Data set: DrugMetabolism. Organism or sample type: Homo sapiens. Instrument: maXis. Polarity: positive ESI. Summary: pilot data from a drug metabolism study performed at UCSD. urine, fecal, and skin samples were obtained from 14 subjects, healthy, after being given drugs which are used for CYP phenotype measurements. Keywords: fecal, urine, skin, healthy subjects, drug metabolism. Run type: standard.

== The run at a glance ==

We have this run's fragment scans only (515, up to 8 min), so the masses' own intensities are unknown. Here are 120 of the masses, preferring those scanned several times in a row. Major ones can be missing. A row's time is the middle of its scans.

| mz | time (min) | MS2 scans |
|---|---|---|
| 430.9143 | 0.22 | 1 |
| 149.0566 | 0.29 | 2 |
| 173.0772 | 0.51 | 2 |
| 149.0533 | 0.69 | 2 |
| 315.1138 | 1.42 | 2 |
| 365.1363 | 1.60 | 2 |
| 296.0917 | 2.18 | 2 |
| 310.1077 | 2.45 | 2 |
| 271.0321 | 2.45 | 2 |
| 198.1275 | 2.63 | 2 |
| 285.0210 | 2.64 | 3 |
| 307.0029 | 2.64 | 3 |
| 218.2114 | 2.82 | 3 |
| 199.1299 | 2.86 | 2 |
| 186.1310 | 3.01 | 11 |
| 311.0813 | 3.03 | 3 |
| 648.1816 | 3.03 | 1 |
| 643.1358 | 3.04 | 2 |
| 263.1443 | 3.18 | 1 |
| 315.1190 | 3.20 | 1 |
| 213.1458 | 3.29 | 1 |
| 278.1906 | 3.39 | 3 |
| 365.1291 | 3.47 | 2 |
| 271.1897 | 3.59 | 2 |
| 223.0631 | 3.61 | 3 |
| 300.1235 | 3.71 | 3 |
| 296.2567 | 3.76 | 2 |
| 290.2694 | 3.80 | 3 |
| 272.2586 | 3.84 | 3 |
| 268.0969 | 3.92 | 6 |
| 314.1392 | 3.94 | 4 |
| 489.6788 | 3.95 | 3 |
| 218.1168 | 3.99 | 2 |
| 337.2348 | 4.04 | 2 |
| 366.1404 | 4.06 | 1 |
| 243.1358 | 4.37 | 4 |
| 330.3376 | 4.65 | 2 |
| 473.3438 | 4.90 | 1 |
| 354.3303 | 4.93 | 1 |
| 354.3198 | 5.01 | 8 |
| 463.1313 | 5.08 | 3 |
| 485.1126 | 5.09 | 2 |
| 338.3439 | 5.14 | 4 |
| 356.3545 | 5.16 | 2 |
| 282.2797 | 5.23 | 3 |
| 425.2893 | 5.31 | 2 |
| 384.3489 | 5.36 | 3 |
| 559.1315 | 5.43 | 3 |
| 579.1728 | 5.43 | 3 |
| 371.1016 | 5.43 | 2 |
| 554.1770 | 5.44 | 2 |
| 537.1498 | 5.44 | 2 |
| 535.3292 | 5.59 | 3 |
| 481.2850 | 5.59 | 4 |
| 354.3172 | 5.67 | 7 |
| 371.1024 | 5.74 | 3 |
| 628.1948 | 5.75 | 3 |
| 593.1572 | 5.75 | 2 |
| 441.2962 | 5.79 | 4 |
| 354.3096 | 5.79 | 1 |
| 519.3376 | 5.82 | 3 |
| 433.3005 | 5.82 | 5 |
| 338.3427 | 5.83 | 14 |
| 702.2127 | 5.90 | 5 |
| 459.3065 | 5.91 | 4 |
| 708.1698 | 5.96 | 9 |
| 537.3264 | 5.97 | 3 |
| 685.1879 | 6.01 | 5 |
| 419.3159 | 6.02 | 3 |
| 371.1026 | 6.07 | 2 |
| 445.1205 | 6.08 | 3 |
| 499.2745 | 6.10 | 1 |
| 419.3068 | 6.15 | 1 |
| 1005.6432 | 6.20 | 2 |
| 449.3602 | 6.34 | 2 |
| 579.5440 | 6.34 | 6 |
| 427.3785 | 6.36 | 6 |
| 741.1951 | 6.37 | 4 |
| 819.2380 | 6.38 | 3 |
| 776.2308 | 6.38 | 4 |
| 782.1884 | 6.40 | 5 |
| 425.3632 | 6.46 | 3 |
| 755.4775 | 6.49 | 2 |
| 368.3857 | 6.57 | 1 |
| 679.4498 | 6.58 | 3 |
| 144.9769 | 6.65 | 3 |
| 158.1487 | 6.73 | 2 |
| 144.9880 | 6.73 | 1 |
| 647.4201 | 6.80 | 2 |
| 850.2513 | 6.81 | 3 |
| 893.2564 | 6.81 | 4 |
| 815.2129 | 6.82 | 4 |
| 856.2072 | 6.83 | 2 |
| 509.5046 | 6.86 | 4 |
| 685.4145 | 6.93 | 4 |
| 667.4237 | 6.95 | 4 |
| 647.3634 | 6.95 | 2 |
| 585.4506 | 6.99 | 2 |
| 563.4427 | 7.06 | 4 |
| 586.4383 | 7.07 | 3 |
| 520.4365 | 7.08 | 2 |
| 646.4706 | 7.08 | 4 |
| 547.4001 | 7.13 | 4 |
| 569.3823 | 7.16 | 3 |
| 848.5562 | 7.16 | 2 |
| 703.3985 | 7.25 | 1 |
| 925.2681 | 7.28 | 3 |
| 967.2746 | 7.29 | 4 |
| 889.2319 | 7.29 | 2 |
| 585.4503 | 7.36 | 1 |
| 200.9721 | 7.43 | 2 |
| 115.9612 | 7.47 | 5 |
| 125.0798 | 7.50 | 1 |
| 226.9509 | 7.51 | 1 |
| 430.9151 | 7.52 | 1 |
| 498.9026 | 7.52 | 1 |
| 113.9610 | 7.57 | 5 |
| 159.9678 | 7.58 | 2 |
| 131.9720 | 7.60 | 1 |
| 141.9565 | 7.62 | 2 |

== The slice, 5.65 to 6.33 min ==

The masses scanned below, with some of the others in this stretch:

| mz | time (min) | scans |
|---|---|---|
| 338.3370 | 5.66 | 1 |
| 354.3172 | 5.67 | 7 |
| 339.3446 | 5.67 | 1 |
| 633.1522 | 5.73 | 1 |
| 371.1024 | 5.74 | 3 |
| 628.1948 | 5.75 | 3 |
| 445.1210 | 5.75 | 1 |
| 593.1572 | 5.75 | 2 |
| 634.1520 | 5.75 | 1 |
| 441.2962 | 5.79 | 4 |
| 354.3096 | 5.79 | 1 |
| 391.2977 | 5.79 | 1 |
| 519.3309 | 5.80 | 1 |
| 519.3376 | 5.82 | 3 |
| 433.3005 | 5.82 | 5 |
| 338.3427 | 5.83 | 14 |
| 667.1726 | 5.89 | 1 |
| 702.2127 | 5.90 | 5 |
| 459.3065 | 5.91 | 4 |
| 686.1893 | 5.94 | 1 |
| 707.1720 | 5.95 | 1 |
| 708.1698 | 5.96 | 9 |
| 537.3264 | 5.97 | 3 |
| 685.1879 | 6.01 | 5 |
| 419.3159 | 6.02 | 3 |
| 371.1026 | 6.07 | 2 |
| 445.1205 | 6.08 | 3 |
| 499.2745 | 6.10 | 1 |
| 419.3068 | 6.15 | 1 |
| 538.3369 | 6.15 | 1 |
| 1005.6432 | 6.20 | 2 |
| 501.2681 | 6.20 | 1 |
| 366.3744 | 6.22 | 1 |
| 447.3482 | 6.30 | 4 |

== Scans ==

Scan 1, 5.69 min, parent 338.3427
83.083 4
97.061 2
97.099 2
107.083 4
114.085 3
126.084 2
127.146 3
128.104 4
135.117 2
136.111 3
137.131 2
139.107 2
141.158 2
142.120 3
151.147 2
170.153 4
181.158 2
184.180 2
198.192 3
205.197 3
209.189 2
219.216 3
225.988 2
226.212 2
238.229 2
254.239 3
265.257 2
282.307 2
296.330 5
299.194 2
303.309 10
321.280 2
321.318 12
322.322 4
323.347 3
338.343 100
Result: Ion formula probably C22H44NO+.

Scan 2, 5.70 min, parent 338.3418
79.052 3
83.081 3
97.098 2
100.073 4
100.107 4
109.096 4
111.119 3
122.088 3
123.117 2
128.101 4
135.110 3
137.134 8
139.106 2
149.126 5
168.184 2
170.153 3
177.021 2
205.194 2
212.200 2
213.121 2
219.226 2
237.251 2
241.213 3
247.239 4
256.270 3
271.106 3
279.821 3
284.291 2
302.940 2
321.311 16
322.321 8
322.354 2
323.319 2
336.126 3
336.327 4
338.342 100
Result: Ion formula probably C22H44NO+.

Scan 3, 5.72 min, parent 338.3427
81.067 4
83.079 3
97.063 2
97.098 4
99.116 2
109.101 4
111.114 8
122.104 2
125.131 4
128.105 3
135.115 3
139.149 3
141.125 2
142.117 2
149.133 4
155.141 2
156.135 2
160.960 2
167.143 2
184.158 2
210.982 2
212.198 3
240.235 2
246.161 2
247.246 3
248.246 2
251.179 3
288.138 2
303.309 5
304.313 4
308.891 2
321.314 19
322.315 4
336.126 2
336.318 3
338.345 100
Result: Neutral losses: NH3 to 321.314. Low-mass fragments fit 139.149 C10H19+, 125.131 C9H17+, 109.101 C8H13+, 99.116 C7H15+. No formula scored well. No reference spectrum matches.

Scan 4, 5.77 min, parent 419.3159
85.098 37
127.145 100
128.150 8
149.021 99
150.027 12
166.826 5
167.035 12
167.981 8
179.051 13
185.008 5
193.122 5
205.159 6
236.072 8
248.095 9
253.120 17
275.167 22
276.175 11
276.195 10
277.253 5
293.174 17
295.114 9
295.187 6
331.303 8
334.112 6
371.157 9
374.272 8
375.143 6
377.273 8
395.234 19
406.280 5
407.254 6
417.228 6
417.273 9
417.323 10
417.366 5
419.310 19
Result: Ion formula probably C26H43O4+. A better scan would help confirm this. Some main peaks are unassigned, so the spectrum may be mixed.

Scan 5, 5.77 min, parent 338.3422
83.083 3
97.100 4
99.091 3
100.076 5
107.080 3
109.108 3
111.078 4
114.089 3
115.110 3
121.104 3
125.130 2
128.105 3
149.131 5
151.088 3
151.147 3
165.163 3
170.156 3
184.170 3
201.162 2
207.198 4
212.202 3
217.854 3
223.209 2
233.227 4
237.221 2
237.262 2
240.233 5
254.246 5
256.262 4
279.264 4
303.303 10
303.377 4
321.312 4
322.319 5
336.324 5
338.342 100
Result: Ion C22H44NO+, likely [M+H]+ of C22H43NO; structure open.

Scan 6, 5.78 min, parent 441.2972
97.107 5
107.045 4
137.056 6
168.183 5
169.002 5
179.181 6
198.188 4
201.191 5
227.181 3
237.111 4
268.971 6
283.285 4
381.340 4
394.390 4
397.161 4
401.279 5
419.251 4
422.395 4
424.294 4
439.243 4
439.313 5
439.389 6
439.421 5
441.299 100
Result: Ion formula probably C26H42NaO4+. This ion alone may not settle the call.

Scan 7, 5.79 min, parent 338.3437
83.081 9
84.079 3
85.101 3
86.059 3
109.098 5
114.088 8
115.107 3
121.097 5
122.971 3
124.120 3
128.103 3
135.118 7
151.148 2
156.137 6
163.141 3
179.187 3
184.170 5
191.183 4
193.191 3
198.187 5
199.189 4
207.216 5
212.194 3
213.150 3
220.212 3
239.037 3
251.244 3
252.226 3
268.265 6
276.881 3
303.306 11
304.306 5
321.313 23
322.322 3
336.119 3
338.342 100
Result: Ion formula probably C22H44NO+.

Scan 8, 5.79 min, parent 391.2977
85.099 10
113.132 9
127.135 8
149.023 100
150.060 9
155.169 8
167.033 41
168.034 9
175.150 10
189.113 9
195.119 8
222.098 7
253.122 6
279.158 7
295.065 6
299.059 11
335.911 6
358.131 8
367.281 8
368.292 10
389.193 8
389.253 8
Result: Low-mass fragments fit 113.132 C8H17+. Formula candidates: C21H44O4P+ 0.11. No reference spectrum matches.

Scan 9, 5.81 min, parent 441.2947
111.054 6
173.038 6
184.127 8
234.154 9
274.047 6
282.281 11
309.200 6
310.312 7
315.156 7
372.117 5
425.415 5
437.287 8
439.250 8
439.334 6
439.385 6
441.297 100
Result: Ion formula probably C26H42NaO4+. This ion alone may not settle the call.

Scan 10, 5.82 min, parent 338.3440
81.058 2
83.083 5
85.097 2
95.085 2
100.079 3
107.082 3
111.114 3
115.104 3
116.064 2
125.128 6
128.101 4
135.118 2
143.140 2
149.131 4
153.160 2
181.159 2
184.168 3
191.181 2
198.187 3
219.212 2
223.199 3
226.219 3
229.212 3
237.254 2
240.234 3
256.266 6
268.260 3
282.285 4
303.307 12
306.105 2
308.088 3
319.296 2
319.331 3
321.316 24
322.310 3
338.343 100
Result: Ion formula probably C22H44NO+.

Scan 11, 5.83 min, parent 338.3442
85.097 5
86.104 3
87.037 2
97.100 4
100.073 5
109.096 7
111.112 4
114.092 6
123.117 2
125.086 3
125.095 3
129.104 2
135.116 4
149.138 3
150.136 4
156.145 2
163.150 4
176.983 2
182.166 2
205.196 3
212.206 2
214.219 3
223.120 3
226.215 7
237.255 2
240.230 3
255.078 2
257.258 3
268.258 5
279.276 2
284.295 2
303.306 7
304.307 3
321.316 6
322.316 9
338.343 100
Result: Ion formula probably C22H44NO+.

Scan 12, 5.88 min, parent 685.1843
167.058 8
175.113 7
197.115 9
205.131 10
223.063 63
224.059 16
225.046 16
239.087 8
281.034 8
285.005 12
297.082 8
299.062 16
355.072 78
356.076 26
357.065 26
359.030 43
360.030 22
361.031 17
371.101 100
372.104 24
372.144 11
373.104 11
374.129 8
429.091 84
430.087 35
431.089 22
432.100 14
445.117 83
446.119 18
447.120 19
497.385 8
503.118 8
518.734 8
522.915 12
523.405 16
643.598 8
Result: Likely siloxane background ion. Estimated probability 0.95.

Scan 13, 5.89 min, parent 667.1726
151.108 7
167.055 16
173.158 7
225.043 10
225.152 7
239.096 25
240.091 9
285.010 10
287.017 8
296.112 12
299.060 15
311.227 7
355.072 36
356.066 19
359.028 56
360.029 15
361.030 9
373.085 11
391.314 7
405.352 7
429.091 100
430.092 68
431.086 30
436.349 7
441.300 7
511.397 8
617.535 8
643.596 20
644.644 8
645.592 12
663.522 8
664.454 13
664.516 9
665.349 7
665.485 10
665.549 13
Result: Likely siloxane background ion. A better scan would help confirm this. Estimated probability 0.85.

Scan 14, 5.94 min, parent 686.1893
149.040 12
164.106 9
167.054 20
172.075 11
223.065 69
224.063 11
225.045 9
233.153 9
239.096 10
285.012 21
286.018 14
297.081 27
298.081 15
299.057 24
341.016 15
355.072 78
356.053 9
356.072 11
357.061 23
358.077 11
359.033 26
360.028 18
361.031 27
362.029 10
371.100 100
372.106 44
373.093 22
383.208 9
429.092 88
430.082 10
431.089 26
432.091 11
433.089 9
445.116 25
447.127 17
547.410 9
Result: Formula candidates: C29H37NO16P+ 0.09. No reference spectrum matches.

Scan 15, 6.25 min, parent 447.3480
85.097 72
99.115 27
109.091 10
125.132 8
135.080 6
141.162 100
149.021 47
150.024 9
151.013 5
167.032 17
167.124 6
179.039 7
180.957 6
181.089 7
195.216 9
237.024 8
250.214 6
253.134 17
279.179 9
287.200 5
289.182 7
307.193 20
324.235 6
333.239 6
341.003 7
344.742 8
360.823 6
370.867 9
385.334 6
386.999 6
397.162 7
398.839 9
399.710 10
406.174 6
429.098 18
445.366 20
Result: Ion formula C28H47O4+; adduct and structure open. Estimated probability 0.93. Likely class: Benzene and substituted derivatives.
Annotated peaks: m/z 333.239 C21H33O3+; m/z 289.182 C18H25O3+; m/z 287.200 C19H27O2+; m/z 167.032 C8H7O4+; m/z 149.021 C8H5O3+; m/z 141.162 C10H21+; m/z 135.080 C9H11O+; m/z 125.132 C9H17+; m/z 99.115 C7H15+

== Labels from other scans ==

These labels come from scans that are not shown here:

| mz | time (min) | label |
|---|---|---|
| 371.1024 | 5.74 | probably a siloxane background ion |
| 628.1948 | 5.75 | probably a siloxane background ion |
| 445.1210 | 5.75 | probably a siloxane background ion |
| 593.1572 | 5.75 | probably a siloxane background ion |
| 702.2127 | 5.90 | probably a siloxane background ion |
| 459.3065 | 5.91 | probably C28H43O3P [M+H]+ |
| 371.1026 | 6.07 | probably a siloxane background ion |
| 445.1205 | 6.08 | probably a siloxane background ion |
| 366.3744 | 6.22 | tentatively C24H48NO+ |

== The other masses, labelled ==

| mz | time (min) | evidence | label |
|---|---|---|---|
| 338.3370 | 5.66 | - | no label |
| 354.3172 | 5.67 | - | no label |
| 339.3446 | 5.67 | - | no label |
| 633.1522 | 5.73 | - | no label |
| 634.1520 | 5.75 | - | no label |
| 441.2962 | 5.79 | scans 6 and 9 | tentatively C26H42NaO4+ |
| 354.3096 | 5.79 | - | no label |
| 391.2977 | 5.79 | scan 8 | no label |
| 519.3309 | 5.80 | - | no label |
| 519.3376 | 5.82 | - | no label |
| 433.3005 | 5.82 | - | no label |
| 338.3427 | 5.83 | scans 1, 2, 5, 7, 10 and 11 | probably C22H43NO [M+H]+ |
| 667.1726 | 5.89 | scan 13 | probably a siloxane background ion |
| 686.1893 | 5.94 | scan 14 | no label |
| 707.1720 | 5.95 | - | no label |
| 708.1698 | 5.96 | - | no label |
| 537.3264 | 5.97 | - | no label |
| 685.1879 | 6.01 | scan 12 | probably a siloxane background ion |
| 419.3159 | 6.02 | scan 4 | tentatively C26H43O4+ (the spectrum may be mixed) |
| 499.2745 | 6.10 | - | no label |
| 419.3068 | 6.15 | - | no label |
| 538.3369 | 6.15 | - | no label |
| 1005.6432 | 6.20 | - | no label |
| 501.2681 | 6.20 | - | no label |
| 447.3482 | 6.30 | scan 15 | C28H47O4+ |